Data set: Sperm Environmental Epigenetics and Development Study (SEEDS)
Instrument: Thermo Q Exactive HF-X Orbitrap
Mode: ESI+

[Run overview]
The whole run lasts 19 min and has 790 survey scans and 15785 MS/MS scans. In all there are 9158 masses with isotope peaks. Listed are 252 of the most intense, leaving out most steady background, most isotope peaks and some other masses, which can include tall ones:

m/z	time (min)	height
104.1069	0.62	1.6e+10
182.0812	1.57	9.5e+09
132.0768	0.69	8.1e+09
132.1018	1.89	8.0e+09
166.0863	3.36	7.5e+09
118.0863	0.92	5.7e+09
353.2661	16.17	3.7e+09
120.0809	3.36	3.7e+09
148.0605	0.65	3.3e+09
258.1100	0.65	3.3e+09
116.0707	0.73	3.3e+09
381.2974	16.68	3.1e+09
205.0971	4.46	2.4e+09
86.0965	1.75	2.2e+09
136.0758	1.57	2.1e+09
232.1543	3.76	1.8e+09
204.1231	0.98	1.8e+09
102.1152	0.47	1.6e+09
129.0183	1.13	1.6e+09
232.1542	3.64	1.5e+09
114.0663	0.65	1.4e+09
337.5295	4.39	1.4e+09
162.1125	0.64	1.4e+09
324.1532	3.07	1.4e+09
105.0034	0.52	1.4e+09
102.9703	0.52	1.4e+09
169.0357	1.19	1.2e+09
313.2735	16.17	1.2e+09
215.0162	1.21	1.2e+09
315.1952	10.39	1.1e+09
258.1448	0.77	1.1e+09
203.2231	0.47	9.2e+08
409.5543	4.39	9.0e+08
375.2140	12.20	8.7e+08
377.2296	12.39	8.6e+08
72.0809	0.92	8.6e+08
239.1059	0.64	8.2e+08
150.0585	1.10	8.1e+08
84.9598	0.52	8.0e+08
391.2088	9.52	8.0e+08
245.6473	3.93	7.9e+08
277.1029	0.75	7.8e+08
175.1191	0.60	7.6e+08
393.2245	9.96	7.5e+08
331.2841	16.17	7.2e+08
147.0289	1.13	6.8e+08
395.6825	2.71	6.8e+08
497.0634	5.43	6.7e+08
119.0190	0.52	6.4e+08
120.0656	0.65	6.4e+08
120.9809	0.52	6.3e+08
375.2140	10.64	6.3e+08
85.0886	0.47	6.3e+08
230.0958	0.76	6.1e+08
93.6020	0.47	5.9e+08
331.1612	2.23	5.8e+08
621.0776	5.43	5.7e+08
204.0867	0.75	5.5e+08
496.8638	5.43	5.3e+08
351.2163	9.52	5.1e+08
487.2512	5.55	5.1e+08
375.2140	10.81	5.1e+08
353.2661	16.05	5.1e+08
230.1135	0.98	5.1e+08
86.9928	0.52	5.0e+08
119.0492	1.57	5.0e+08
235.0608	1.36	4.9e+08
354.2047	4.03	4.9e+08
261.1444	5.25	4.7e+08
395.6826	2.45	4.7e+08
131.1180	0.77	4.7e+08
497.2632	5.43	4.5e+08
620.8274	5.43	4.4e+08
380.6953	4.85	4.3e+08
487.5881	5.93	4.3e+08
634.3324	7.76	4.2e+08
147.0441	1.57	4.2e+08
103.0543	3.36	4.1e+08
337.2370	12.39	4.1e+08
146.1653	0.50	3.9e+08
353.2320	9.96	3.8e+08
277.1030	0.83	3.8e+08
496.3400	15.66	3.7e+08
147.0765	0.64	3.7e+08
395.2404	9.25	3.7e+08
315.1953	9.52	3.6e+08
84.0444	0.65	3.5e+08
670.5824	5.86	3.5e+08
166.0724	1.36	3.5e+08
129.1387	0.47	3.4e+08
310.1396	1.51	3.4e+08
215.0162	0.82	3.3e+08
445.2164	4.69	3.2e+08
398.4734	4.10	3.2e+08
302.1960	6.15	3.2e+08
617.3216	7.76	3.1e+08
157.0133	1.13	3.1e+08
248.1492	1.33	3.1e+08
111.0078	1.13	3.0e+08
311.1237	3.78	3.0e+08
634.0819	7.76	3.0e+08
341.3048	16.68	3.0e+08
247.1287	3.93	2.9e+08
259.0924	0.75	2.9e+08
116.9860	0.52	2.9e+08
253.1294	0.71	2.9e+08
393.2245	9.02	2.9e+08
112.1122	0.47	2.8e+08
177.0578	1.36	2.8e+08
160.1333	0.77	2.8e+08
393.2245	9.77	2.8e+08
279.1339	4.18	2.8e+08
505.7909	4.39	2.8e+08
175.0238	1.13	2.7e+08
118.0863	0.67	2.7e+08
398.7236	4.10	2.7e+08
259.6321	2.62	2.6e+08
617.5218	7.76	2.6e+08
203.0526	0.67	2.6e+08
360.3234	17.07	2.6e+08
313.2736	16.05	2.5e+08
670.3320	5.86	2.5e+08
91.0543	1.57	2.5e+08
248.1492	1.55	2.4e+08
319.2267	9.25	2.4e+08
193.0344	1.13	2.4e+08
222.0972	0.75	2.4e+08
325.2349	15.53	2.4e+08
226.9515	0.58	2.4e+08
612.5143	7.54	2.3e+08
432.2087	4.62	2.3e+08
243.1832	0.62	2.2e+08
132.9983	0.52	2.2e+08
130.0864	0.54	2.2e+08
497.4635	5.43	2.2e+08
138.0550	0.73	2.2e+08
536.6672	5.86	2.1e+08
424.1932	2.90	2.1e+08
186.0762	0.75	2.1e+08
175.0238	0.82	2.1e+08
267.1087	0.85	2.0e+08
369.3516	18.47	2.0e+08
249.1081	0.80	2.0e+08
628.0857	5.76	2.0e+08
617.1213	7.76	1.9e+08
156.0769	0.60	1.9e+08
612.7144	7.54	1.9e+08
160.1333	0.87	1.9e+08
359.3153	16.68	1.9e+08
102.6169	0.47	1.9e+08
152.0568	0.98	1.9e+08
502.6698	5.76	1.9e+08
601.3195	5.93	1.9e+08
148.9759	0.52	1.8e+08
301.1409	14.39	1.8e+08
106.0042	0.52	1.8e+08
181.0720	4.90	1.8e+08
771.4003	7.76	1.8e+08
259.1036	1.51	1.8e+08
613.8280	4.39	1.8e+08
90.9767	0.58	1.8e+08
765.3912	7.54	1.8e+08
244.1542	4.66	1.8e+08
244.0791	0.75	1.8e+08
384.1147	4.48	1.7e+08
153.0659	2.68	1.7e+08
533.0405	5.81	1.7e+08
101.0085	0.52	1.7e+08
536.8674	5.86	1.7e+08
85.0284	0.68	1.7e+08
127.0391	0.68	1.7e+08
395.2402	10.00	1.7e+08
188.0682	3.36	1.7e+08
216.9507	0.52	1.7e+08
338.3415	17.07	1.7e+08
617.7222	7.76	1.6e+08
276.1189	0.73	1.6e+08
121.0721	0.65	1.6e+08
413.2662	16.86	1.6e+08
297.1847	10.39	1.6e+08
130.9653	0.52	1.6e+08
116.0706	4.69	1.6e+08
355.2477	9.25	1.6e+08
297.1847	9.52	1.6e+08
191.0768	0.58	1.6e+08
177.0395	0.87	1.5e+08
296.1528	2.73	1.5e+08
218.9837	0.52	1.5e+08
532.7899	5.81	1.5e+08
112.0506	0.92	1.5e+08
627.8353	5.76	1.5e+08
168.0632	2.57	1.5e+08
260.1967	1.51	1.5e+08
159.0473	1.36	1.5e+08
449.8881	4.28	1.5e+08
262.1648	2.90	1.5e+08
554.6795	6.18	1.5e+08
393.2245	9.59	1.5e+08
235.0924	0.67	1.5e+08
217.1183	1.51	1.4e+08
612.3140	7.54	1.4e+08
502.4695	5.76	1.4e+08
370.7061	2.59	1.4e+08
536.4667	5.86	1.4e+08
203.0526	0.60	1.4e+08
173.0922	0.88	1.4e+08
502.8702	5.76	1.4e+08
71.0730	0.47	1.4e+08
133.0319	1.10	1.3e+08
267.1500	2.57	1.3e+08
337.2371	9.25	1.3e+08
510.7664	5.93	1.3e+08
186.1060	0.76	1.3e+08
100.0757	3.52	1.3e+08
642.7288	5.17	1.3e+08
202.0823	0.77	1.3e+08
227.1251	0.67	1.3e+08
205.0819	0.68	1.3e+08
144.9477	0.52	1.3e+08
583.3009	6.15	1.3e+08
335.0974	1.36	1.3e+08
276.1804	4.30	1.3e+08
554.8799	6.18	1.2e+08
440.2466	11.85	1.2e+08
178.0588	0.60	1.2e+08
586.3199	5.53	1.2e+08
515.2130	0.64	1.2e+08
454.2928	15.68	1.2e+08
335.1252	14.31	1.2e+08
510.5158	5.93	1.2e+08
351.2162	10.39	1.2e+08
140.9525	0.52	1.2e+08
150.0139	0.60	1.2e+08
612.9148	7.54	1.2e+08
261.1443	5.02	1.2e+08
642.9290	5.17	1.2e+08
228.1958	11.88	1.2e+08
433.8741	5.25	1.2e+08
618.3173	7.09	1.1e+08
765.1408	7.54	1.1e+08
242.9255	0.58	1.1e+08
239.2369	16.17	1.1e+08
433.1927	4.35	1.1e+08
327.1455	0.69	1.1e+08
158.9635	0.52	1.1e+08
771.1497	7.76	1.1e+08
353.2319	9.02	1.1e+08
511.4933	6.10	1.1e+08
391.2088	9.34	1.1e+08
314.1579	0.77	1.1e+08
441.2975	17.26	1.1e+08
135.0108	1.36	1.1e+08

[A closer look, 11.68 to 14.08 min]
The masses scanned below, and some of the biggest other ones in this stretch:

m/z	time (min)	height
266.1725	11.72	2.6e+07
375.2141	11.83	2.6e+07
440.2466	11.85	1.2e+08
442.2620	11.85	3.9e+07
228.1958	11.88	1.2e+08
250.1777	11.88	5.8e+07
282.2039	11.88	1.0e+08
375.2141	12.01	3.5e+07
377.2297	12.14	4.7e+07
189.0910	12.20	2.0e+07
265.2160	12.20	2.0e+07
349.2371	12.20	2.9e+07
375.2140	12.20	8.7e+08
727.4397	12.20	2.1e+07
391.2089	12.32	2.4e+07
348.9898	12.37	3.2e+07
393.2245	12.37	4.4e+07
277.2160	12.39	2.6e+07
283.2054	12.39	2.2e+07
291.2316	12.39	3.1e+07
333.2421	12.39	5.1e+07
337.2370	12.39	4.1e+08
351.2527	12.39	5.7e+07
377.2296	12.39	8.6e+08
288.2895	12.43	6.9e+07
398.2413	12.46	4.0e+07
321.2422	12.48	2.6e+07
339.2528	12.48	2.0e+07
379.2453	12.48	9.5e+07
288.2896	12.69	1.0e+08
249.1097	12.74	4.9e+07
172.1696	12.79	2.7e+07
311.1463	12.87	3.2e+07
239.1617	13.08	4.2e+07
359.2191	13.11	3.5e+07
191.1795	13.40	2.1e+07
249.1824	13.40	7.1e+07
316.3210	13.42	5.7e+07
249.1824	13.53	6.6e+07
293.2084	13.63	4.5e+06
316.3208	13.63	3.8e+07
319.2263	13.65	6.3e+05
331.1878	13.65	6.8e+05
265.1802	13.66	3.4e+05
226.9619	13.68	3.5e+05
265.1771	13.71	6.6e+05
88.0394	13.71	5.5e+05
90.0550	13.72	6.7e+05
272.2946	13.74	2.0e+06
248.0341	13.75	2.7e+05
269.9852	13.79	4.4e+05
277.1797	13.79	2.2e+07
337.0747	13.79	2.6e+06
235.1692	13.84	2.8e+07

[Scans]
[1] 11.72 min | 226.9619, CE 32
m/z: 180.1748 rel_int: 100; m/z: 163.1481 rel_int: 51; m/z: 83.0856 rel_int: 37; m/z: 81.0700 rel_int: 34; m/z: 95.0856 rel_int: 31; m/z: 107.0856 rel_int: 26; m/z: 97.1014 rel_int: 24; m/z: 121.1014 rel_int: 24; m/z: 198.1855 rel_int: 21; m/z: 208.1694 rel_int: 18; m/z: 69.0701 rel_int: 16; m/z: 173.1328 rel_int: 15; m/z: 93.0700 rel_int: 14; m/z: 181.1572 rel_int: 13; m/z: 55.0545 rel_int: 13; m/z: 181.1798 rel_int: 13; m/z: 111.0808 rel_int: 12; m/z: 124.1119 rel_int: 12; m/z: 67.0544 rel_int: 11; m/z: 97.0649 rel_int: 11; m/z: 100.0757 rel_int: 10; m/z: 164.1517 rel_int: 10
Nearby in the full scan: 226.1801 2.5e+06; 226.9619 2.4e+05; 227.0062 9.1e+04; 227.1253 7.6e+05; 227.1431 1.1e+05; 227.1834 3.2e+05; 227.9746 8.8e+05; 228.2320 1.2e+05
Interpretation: No confident match or formula. The spectrum may be mixed.

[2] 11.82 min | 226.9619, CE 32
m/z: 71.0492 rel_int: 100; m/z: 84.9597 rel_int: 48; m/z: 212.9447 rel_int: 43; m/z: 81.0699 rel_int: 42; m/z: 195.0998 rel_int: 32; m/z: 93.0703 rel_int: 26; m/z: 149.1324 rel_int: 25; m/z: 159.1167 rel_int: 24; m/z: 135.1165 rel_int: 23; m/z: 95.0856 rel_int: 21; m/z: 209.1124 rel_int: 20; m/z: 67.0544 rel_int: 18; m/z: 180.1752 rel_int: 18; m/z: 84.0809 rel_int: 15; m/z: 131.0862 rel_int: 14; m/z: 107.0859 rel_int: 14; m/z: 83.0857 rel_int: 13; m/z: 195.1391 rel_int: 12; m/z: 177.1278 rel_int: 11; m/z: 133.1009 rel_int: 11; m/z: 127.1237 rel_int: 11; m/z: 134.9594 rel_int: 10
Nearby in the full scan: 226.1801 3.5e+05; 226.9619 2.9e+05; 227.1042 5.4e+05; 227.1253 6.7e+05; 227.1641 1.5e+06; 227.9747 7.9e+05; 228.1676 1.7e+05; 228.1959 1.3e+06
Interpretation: Not annotated. The spectrum may be mixed.

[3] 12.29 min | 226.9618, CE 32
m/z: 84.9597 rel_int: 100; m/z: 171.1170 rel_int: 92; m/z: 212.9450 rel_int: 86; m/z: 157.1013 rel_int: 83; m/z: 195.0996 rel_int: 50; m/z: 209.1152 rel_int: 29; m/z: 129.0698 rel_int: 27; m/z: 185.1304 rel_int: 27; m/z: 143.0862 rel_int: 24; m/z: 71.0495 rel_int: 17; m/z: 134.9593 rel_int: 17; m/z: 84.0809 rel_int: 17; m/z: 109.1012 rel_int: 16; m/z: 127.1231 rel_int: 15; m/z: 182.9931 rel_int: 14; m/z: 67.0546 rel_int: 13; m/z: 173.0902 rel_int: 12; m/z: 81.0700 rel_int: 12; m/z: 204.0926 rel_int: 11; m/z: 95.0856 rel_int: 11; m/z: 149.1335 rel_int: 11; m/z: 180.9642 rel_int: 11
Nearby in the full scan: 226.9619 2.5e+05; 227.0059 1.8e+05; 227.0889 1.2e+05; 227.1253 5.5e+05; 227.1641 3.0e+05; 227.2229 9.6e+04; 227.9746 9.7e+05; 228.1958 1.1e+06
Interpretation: Unassigned. The spectrum may be mixed.

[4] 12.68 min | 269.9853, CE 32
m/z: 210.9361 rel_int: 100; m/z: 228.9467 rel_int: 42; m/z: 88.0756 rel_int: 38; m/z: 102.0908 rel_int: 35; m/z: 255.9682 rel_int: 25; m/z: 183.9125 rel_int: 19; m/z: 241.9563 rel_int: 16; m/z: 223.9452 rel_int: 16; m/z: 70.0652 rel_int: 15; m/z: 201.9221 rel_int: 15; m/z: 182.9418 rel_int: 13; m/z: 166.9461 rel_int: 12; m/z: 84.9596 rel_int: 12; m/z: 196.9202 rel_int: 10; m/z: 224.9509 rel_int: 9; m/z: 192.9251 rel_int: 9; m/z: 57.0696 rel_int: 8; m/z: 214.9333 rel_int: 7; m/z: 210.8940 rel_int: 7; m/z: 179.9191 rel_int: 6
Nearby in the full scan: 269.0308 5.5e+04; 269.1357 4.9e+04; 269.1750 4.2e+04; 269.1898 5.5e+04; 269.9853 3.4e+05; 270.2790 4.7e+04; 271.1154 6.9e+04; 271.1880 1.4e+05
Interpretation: Reads as inorganic or metal-containing ion. Confidence 0.80.

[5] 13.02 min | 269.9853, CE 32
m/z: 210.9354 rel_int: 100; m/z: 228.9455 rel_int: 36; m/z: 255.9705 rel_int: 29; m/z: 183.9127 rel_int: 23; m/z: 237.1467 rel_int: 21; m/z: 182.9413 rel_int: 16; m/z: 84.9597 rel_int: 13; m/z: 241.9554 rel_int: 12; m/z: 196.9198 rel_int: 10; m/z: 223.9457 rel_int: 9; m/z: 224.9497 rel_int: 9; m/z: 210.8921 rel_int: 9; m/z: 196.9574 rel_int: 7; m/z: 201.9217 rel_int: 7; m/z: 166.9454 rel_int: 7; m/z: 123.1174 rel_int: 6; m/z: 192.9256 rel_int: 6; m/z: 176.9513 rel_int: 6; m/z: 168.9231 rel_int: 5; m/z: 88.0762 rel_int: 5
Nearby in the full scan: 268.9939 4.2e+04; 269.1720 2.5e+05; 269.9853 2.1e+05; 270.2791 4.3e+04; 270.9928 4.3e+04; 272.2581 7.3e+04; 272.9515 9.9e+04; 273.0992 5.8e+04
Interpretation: Reads as inorganic or metal-containing ion. Confidence 0.80.

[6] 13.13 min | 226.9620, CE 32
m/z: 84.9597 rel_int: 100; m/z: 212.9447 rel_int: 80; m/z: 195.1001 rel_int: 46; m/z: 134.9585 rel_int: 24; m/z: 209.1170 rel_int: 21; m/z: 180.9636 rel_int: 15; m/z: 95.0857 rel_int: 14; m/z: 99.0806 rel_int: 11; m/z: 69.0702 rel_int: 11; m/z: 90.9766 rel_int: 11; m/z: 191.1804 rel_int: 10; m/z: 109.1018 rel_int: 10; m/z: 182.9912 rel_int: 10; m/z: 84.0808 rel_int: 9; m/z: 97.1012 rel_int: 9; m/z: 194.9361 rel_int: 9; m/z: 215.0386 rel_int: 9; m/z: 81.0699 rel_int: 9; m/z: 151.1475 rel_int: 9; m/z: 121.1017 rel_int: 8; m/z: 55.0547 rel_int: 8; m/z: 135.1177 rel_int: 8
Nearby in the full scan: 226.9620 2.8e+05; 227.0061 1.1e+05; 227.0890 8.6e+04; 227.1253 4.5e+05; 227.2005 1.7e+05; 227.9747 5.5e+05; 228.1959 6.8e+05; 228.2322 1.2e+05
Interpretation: Unassigned. The spectrum may be mixed.

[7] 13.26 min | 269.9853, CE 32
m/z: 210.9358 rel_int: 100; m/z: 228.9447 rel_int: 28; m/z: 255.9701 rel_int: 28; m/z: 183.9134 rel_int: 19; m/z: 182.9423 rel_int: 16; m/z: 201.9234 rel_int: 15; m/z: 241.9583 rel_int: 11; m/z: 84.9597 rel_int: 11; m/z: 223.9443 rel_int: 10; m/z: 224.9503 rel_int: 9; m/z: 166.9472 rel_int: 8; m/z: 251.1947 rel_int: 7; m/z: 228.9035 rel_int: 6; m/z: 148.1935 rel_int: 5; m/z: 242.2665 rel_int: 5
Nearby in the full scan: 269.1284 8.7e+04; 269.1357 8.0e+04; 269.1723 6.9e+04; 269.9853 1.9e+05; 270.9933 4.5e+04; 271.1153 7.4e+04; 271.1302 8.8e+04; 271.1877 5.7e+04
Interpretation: Reads as inorganic or metal-containing ion. Confidence 0.80.

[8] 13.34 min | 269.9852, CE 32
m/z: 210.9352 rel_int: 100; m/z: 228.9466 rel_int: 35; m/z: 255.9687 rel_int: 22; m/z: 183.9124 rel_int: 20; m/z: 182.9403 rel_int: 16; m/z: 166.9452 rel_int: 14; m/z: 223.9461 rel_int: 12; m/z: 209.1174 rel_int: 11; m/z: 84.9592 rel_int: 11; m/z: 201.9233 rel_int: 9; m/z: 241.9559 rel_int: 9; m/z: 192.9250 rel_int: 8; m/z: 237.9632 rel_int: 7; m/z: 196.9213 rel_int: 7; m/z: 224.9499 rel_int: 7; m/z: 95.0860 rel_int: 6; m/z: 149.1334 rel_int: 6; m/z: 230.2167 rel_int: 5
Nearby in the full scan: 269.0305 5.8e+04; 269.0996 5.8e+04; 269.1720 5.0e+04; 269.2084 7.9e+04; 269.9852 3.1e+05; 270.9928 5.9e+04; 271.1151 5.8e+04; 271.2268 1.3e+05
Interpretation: Reads as inorganic or metal-containing ion. Confidence 0.80.

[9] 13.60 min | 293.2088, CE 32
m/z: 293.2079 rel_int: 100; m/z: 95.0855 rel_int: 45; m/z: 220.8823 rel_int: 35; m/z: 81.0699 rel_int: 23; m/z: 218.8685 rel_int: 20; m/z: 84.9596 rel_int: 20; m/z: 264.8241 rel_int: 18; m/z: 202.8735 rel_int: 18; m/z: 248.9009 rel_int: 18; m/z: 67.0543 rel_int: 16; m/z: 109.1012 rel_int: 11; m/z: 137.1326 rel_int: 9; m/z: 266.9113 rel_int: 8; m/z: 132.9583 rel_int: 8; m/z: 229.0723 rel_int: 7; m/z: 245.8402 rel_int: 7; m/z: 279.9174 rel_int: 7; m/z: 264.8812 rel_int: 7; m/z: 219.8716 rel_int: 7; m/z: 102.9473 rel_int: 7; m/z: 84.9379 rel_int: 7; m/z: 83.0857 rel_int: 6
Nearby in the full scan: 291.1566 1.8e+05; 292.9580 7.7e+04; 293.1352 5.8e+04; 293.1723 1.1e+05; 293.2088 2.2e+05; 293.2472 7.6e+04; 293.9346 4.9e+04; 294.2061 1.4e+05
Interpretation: Reads as inorganic or metal-containing ion. This scan alone may not settle the call. Confidence 0.78. The spectrum may be mixed.

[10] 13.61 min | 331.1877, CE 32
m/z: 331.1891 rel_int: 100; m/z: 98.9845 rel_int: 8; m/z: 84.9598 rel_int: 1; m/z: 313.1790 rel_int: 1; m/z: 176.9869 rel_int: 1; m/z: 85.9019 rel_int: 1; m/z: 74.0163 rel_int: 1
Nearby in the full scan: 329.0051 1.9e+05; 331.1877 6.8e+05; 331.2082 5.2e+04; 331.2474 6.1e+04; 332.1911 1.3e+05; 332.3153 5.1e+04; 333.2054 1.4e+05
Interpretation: Ion formula probably C18H28NaO4+. This scan alone may not settle the call. Confidence 0.90.

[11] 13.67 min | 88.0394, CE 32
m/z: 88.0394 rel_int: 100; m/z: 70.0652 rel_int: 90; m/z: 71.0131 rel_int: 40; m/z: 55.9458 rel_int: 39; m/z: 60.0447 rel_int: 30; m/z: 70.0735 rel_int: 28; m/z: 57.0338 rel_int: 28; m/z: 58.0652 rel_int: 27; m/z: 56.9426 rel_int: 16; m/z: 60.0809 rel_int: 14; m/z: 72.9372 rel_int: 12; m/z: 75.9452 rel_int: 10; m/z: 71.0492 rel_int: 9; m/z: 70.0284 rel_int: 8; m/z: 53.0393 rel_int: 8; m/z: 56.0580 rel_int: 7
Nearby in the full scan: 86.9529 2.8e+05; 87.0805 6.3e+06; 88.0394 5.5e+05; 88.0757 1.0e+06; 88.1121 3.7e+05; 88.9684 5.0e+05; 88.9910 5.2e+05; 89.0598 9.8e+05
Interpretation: Likely formula C3H5NO2 ([M+H]+, ion C3H6NO2+). The spectrum may be mixed.

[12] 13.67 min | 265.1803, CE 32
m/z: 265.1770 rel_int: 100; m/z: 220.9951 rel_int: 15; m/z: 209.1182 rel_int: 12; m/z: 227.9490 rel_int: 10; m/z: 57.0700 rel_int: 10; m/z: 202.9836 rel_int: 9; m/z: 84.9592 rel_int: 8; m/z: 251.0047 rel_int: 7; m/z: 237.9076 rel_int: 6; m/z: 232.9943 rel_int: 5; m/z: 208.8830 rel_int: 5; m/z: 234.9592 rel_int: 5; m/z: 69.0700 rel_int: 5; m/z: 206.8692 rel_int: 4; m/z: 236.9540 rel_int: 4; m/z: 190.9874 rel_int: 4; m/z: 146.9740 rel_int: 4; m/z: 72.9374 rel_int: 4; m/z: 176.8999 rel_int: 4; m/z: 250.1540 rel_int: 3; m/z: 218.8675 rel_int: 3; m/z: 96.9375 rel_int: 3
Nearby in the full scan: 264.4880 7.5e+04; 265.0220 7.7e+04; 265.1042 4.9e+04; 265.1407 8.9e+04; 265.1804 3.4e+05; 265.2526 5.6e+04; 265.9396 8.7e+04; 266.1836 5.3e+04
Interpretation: Losses from the precursor: C4H8 to 209.1182. Fragments with one fitting formula: 69.0700 C5H9+, 57.0700 C4H9+. The spectrum may be mixed.

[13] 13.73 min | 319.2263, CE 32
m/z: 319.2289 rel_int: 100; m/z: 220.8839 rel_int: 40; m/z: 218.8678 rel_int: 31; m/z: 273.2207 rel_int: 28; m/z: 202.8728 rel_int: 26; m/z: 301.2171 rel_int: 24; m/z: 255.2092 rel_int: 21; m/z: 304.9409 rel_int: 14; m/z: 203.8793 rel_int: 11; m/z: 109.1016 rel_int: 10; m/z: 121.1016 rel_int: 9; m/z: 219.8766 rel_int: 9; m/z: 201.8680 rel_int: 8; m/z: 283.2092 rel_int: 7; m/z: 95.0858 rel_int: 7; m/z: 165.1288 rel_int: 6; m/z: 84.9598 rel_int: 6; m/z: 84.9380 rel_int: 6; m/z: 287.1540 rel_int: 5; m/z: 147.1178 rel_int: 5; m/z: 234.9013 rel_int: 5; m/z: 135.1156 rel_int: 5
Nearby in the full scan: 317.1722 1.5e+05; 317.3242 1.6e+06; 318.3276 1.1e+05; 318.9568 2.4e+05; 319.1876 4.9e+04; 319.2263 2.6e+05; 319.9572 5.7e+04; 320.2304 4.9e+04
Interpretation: Likely formula C20H30O3 ([M+H]+, ion C20H31O3+). The spectrum may be mixed.

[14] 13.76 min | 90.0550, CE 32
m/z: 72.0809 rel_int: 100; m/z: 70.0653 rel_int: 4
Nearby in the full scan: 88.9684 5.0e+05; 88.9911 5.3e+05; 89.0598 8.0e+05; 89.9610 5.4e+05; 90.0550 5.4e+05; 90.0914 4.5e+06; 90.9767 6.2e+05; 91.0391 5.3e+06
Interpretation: Ion formula probably C3H8NO2+. Much of the strong signal is not assigned to this ion. The spectrum may be mixed.

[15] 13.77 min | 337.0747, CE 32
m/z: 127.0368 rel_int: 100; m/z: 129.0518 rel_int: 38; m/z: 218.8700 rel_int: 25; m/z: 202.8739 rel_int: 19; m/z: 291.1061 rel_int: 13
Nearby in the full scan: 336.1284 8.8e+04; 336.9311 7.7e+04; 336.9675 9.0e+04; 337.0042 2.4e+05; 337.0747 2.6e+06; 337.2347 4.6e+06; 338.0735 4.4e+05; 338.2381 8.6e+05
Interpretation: Candidate ion formulas, none certain: C10H18NaO11+, score 0.17. The spectrum may be mixed.

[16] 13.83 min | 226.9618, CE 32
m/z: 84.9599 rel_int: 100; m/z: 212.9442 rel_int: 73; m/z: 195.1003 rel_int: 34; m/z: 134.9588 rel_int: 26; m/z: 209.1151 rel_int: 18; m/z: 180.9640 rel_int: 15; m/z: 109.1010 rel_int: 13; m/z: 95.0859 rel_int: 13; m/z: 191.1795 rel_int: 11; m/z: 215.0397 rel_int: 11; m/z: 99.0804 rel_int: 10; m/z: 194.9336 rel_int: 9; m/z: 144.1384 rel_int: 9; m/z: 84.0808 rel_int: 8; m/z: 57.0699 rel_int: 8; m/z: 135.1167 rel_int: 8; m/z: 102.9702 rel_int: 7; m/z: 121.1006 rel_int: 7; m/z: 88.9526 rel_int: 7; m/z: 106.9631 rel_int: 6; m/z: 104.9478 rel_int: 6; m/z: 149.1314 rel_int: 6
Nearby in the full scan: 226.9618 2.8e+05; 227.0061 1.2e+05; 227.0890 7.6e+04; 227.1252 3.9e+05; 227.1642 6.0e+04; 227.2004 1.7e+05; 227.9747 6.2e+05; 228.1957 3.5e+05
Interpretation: No annotation. The spectrum may be mixed.

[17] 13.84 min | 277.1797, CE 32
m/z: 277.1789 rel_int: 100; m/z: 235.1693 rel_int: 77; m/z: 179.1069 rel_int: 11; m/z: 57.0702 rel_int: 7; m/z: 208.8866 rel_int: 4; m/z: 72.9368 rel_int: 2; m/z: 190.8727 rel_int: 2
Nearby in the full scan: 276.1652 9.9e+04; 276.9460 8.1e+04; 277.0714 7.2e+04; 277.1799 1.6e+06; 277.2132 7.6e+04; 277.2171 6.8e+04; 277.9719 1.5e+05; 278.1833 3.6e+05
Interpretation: Ion formula probably C17H25O3+. This scan alone may not settle the call. Confidence 0.81.
Peak formulas, by exact mass:
  57.0702 = C4H9+
  179.1069 = C11H15O2+ (loss of C6H10O)
  235.1693 = C15H23O2+ (loss of C2H2O)
  277.1789 = C17H25O3+ (precursor)

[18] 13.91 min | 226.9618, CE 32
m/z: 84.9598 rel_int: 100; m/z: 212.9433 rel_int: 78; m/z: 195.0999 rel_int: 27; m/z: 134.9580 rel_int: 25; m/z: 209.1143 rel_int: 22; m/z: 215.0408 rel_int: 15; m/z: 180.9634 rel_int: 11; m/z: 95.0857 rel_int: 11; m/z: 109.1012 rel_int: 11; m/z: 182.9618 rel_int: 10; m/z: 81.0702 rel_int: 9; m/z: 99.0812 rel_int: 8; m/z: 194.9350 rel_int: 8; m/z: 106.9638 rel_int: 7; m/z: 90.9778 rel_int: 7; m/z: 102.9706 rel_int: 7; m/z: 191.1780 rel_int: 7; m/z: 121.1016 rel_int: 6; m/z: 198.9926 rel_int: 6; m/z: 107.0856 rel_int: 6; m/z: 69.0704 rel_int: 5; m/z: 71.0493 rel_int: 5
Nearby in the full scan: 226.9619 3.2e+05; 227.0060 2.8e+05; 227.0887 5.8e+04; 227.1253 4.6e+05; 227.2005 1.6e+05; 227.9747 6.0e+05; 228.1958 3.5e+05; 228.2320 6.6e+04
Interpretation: No annotation. The spectrum may be mixed.

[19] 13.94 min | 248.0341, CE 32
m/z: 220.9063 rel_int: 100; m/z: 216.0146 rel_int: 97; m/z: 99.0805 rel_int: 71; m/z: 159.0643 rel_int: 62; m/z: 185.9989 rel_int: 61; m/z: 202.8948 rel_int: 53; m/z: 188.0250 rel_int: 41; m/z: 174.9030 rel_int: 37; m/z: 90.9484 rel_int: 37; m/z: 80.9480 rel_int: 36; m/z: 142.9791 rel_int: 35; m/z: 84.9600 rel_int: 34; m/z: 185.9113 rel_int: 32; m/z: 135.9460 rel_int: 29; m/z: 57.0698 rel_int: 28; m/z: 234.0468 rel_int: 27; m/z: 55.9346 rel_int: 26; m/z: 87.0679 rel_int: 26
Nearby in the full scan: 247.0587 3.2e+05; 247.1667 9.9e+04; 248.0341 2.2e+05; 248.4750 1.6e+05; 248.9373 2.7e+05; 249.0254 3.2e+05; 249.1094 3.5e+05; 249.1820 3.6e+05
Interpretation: Reads as inorganic or metal-containing ion. Confidence 0.80.

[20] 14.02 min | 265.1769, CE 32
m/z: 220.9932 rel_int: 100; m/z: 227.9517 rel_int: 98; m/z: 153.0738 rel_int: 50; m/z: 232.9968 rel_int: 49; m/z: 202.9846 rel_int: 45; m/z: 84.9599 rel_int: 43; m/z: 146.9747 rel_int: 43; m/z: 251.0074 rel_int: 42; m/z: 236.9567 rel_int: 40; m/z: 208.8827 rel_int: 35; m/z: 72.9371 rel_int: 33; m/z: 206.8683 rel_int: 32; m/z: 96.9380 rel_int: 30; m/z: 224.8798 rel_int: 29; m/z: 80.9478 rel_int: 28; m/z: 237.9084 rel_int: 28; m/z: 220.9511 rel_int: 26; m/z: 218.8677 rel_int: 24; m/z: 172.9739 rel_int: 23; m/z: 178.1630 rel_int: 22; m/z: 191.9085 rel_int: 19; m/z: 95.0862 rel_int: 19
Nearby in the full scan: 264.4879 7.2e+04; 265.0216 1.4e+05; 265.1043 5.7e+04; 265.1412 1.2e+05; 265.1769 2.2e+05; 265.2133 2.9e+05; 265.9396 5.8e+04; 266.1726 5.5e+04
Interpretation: Fragments with one fitting formula: 95.0862 C7H11+. The spectrum may be mixed.

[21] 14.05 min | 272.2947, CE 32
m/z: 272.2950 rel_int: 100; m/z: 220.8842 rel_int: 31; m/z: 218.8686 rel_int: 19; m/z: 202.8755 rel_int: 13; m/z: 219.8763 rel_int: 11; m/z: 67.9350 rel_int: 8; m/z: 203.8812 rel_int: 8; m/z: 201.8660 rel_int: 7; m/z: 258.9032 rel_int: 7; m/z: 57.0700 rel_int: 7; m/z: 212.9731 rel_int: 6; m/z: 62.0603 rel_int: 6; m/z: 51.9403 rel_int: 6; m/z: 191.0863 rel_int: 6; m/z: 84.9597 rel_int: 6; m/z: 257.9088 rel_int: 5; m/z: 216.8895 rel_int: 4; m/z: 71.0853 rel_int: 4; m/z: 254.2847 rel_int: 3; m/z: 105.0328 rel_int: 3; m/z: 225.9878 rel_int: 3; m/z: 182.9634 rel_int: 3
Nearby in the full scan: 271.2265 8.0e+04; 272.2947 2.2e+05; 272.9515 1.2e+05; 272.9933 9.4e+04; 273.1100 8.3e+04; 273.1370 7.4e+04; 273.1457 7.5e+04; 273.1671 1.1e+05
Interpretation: Ion formula probably C17H38NO+. This spectrum alone may not be enough to confirm it. The spectrum may be mixed.

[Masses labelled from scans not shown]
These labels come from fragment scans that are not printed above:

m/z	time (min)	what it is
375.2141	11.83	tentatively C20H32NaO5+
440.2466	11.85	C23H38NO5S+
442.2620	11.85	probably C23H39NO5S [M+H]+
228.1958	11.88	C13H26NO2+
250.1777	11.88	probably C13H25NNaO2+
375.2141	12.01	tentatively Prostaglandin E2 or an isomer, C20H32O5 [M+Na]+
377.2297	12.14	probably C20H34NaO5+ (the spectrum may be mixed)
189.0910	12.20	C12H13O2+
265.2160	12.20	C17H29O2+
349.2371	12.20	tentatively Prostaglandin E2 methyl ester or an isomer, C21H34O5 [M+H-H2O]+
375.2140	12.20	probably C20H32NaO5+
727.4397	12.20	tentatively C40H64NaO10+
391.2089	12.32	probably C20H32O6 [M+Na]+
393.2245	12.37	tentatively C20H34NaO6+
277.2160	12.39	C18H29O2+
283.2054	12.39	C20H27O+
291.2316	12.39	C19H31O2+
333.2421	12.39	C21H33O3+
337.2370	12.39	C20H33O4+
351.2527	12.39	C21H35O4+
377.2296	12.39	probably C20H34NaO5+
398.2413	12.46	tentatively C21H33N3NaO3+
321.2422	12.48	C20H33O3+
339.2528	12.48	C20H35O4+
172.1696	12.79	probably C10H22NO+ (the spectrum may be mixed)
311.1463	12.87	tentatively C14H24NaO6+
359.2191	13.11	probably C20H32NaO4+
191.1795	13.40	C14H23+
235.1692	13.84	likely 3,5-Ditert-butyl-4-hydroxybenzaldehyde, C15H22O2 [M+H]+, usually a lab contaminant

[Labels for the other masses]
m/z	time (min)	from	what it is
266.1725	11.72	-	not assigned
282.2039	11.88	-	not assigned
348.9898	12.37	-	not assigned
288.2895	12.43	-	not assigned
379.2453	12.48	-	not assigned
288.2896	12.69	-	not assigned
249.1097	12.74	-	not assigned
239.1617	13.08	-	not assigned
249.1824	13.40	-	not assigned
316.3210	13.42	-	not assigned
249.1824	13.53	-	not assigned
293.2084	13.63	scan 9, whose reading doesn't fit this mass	not assigned
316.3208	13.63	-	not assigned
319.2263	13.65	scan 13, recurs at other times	probably C20H30O3 [M+H]+ (the spectrum may be mixed) (perhaps background, or a peak's tail)
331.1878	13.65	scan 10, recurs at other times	tentatively C18H28NaO4+ (perhaps background, or a peak's tail)
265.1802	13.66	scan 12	not assigned
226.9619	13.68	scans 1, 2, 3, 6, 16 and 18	not assigned
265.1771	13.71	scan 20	not assigned
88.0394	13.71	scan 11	probably C3H5NO2 [M+H]+ (the spectrum may be mixed)
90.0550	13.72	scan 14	tentatively C3H8NO2+ (the spectrum may be mixed)
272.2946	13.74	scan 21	tentatively C17H38NO+ (the spectrum may be mixed)
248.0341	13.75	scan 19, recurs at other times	probably an inorganic or metal-containing ion (perhaps background, or a peak's tail)
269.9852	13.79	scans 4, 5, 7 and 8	probably an inorganic or metal-containing ion
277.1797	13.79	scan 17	tentatively C17H25O3+
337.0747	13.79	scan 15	not assigned